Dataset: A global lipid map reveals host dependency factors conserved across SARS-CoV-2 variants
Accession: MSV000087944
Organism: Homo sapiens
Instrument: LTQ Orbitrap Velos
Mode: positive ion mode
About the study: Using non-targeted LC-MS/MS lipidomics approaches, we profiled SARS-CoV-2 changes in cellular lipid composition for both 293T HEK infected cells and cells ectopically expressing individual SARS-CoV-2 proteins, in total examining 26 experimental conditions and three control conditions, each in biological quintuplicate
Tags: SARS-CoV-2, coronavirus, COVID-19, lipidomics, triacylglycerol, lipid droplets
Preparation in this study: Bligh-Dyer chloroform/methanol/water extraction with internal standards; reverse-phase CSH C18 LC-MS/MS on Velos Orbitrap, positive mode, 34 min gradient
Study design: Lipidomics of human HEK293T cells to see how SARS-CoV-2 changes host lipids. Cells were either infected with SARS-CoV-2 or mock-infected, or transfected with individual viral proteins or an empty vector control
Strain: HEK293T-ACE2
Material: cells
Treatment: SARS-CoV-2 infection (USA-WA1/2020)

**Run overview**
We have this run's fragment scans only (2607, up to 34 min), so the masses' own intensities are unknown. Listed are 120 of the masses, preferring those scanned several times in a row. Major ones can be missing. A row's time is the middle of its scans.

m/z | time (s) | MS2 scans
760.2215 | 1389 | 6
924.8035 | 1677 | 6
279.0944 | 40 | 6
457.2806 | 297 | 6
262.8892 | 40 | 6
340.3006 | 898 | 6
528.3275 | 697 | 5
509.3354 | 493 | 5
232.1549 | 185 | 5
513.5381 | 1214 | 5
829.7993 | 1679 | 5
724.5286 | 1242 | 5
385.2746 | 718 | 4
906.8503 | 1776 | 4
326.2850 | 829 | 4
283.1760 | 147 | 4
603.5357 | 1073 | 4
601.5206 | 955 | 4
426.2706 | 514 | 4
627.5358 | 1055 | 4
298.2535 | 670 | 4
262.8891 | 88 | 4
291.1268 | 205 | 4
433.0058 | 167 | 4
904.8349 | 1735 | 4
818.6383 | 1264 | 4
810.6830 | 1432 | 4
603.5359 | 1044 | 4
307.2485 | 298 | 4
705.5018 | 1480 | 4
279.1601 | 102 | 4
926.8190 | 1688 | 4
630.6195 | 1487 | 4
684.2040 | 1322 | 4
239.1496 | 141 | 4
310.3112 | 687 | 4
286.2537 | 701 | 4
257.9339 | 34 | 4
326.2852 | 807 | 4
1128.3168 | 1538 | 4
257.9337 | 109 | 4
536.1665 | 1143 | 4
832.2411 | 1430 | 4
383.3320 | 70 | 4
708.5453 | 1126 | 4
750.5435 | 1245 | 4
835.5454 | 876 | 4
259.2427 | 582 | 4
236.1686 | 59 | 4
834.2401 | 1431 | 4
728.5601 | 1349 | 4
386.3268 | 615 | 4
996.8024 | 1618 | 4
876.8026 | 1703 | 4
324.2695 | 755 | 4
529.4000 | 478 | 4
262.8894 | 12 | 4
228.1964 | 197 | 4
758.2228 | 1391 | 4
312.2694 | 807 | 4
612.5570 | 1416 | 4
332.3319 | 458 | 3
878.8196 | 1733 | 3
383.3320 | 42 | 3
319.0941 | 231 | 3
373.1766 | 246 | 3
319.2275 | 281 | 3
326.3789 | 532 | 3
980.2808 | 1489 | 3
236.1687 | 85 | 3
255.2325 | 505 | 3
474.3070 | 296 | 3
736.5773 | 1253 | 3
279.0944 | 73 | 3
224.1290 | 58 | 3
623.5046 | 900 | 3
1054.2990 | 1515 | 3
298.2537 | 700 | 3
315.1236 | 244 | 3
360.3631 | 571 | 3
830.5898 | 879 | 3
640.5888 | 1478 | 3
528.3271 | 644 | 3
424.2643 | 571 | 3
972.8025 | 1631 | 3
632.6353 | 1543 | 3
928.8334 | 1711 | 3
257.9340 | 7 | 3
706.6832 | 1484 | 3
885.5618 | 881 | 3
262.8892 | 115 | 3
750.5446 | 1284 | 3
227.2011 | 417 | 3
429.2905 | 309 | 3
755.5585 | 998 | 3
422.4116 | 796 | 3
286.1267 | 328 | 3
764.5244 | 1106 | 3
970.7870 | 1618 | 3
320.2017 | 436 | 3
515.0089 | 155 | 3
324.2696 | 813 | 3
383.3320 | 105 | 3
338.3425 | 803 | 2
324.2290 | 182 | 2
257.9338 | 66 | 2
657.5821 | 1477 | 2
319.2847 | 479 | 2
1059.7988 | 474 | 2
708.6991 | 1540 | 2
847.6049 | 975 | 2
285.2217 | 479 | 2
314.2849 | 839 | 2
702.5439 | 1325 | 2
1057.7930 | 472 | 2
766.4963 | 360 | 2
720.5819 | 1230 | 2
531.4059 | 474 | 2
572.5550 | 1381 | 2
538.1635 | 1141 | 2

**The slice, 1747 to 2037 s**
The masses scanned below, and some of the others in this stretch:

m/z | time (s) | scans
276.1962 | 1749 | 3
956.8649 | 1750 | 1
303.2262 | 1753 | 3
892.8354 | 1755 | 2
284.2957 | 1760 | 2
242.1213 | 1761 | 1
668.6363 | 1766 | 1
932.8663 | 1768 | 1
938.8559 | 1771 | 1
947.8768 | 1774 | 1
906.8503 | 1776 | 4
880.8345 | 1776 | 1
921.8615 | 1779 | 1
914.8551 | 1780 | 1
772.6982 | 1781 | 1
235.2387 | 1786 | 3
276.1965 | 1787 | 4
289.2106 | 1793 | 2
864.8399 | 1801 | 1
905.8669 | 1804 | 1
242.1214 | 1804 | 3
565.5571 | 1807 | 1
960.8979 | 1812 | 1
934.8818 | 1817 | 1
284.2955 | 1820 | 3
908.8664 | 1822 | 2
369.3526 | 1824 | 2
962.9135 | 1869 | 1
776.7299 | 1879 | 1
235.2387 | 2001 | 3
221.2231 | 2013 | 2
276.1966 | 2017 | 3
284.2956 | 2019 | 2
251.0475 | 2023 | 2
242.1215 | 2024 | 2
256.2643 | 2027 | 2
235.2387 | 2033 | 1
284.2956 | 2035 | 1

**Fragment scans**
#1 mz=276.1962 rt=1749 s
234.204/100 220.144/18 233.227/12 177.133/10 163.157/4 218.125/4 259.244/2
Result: The ion is C17H26NO2+. This scan alone may not settle the call. Some main peaks are unassigned, so the spectrum may be mixed.

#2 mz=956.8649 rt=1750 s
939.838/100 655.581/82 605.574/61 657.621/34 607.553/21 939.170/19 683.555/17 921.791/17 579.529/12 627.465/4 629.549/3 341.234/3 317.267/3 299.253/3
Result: Best ion formula, uncertain: C61H114NO6+. Class: Glycerolipids.
Peak assignments: 939.838 = C61H111O6+; 657.621 = C44H81O3+

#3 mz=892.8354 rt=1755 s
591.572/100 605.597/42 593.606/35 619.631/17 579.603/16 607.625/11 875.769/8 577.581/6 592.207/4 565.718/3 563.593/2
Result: Likely formula C56H106O6 ([M+NH4]+, ion C56H110NO6+).

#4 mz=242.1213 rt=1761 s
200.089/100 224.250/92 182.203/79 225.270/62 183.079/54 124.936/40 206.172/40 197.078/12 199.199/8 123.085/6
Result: Best ion formula, uncertain: C12H20NO2S+. This scan alone may not settle the call. Some main peaks are unassigned, so the spectrum may be mixed.

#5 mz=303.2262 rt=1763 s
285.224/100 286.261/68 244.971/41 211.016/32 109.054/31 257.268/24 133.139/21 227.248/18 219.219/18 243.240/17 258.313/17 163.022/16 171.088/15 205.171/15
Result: Not annotated.

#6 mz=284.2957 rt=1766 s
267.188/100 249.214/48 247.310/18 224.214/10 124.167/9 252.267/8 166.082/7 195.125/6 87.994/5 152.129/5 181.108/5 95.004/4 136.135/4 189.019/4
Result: Best ion formula, uncertain: C18H38NO+. Some main peaks are unassigned, so the spectrum may be mixed.

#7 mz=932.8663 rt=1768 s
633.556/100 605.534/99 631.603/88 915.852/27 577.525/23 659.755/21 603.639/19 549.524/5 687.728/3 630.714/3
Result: The ion is C59H114NO6+.

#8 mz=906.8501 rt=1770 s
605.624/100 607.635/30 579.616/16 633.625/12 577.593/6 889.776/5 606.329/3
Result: Likely formula C57H108O6 ([M+NH4]+, ion C57H112NO6+). Class: Glycerolipids. This scan alone may not settle the call.
Peak assignments: 605.624 = C41H81O2+; 577.593 = C39H77O2+

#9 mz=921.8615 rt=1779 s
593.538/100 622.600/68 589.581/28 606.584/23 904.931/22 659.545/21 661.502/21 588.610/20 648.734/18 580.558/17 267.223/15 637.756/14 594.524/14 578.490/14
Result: The ion is C57H113N2O6+. Another ion of the same compound would help confirm this.

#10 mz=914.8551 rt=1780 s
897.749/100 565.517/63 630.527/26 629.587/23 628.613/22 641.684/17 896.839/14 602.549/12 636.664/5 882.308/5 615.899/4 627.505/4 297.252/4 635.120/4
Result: Best ion formula, uncertain: C59H112NO5+.

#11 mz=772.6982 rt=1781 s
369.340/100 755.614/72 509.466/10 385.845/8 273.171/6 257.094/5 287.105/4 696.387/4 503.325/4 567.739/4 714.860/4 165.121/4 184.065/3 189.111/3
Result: Best ion formula, uncertain: C53H90NO2+. This scan alone may not settle the call.
Peak assignments: 369.340 = C26H43N+•

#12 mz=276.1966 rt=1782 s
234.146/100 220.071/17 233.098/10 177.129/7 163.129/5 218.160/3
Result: The ion is C17H26NO2+. This scan alone may not settle the call. Some main peaks are unassigned, so the spectrum may be mixed.

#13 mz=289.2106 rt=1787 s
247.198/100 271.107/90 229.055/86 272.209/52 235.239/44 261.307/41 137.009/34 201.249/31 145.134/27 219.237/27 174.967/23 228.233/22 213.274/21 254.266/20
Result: Not annotated.

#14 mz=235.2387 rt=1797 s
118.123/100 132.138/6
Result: Best ion formula, uncertain: C12H31N2O2+.
Peak assignments: 132.138 = C7H18NO+; 118.123 = C6H16NO+

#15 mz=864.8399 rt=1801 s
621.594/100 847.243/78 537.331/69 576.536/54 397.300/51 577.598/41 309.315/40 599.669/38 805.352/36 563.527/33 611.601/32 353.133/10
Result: Best ion formula, uncertain: C55H110NO5+. This scan alone may not settle the call.

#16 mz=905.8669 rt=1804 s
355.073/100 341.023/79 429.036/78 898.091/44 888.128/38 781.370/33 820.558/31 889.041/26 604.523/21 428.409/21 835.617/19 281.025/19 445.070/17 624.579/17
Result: Best ion formula, uncertain: C57H113N2O5+. Another ion of the same compound would help confirm this. Some main peaks are unassigned, so the spectrum may be mixed.

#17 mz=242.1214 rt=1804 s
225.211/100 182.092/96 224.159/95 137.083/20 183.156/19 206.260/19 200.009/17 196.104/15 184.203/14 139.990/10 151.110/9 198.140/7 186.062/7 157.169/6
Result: Best ion formula, uncertain: C12H20NO2S+. This scan alone may not settle the call. Some main peaks are unassigned, so the spectrum may be mixed.

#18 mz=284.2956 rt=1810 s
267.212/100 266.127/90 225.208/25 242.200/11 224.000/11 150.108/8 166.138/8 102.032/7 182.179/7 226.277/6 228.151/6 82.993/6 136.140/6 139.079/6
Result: Best ion formula, uncertain: C18H38NO+. Some main peaks are unassigned, so the spectrum may be mixed.

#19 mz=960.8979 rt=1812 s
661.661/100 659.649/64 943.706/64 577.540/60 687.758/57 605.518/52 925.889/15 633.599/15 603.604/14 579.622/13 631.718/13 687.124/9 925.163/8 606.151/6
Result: Best ion formula, uncertain: C61H118NO6+.

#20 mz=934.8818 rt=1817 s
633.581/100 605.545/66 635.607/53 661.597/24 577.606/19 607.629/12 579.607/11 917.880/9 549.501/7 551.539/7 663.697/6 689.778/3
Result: Likely formula C59H112O6 ([M+NH4]+, ion C59H116NO6+).

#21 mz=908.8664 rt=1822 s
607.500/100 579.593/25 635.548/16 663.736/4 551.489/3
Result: The ion is C57H114NO6+. Some main peaks are unassigned, so the spectrum may be mixed.

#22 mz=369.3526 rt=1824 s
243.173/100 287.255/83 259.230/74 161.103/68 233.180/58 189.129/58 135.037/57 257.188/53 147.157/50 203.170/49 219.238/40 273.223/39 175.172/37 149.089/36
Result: The ion is C27H45+. This scan alone may not settle the call. Some main peaks are unassigned, so the spectrum may be mixed.

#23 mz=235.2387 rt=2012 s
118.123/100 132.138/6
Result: Best ion formula, uncertain: C12H31N2O2+.
Peak assignments: 132.138 = C7H18NO+; 118.123 = C6H16NO+

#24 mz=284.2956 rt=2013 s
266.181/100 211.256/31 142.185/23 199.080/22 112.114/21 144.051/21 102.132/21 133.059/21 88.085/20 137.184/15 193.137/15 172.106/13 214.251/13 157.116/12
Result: Best ion formula, uncertain: C18H38NO+. Some main peaks are unassigned, so the spectrum may be mixed.

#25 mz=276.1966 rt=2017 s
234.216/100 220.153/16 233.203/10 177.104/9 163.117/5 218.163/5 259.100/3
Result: The ion is C17H26NO2+. This scan alone may not settle the call. Some main peaks are unassigned, so the spectrum may be mixed.

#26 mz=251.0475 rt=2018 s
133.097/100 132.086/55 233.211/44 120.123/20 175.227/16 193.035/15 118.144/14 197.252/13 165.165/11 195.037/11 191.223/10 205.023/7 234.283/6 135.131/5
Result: No annotation.

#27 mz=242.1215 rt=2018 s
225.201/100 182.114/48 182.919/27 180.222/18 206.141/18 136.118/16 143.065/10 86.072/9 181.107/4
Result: Best ion formula, uncertain: C12H20NO2S+. This scan alone may not settle the call. Some main peaks are unassigned, so the spectrum may be mixed.

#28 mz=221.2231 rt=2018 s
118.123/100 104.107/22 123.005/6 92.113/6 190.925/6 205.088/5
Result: By mass alone: 118.123 C6H16NO+, 104.107 C5H14NO+. Possible markers: 104.107 (choline).

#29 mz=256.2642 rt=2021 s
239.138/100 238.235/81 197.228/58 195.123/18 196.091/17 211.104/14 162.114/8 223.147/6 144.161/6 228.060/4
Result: Best ion formula, uncertain: C16H34NO+. Some main peaks are unassigned, so the spectrum may be mixed.

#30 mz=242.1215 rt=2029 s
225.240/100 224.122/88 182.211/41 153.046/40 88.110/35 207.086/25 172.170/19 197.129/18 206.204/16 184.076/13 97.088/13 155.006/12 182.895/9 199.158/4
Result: Best ion formula, uncertain: C12H20NO2S+. This scan alone may not settle the call. Some main peaks are unassigned, so the spectrum may be mixed.

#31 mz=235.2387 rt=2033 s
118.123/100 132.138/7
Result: Best ion formula, uncertain: C12H31N2O2+.
Peak assignments: 132.138 = C7H18NO+; 118.123 = C6H16NO+

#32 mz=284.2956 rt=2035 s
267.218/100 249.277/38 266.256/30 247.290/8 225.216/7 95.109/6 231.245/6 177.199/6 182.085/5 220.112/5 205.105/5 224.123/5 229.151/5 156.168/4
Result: Best ion formula, uncertain: C18H38NO+. Some main peaks are unassigned, so the spectrum may be mixed.

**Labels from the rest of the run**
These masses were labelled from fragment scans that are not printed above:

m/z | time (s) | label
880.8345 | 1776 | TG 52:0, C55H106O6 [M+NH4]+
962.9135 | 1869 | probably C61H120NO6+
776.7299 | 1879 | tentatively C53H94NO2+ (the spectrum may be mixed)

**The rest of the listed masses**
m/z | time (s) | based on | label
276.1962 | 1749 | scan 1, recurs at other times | probably C17H26NO2+ (the spectrum may be mixed) (perhaps background, or a peak's tail)
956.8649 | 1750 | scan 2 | tentatively C61H114NO6+
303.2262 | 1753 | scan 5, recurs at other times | unknown (perhaps background, or a peak's tail)
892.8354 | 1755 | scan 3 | probably C56H106O6 [M+NH4]+
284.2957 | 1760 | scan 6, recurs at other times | tentatively C18H38NO+ (the spectrum may be mixed) (perhaps background, or a peak's tail)
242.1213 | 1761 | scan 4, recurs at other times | tentatively C12H20NO2S+ (the spectrum may be mixed) (perhaps background, or a peak's tail)
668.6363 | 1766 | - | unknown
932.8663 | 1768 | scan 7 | probably C59H114NO6+
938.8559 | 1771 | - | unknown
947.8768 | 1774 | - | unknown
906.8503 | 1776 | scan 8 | probably C57H108O6 [M+NH4]+
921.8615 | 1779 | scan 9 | probably C57H113N2O6+
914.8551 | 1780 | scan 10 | tentatively C59H112NO5+
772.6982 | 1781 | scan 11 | tentatively C53H90NO2+
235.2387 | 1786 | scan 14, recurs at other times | tentatively C12H31N2O2+ (perhaps background, or a peak's tail)
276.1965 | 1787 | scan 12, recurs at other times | probably C17H26NO2+ (the spectrum may be mixed) (perhaps background, or a peak's tail)
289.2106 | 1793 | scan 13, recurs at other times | unknown (perhaps background, or a peak's tail)
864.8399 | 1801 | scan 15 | tentatively C55H110NO5+
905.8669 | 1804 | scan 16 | tentatively C57H113N2O5+ (the spectrum may be mixed)
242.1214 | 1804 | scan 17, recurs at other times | tentatively C12H20NO2S+ (the spectrum may be mixed) (perhaps background, or a peak's tail)
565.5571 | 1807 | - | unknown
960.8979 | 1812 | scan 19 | tentatively C61H118NO6+
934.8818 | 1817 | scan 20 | probably C59H112O6 [M+NH4]+
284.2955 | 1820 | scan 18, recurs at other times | tentatively C18H38NO+ (the spectrum may be mixed) (perhaps background, or a peak's tail)
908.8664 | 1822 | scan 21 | probably C57H114NO6+ (the spectrum may be mixed)
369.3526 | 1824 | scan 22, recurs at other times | probably C27H45+ (the spectrum may be mixed) (perhaps background, or a peak's tail)
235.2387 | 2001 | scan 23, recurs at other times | tentatively C12H31N2O2+ (perhaps background, or a peak's tail)
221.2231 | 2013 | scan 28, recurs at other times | unknown (perhaps background, or a peak's tail)
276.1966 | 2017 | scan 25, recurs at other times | probably C17H26NO2+ (the spectrum may be mixed) (perhaps background, or a peak's tail)
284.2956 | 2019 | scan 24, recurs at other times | tentatively C18H38NO+ (the spectrum may be mixed) (perhaps background, or a peak's tail)
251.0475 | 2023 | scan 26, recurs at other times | unknown (perhaps background, or a peak's tail)
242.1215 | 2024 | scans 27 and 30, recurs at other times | tentatively C12H20NO2S+ (the spectrum may be mixed) (perhaps background, or a peak's tail)
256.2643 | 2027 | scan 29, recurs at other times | tentatively C16H34NO+ (the spectrum may be mixed) (perhaps background, or a peak's tail)
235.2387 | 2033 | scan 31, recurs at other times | tentatively C12H31N2O2+ (perhaps background, or a peak's tail)
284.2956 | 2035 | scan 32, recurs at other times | tentatively C18H38NO+ (the spectrum may be mixed) (perhaps background, or a peak's tail)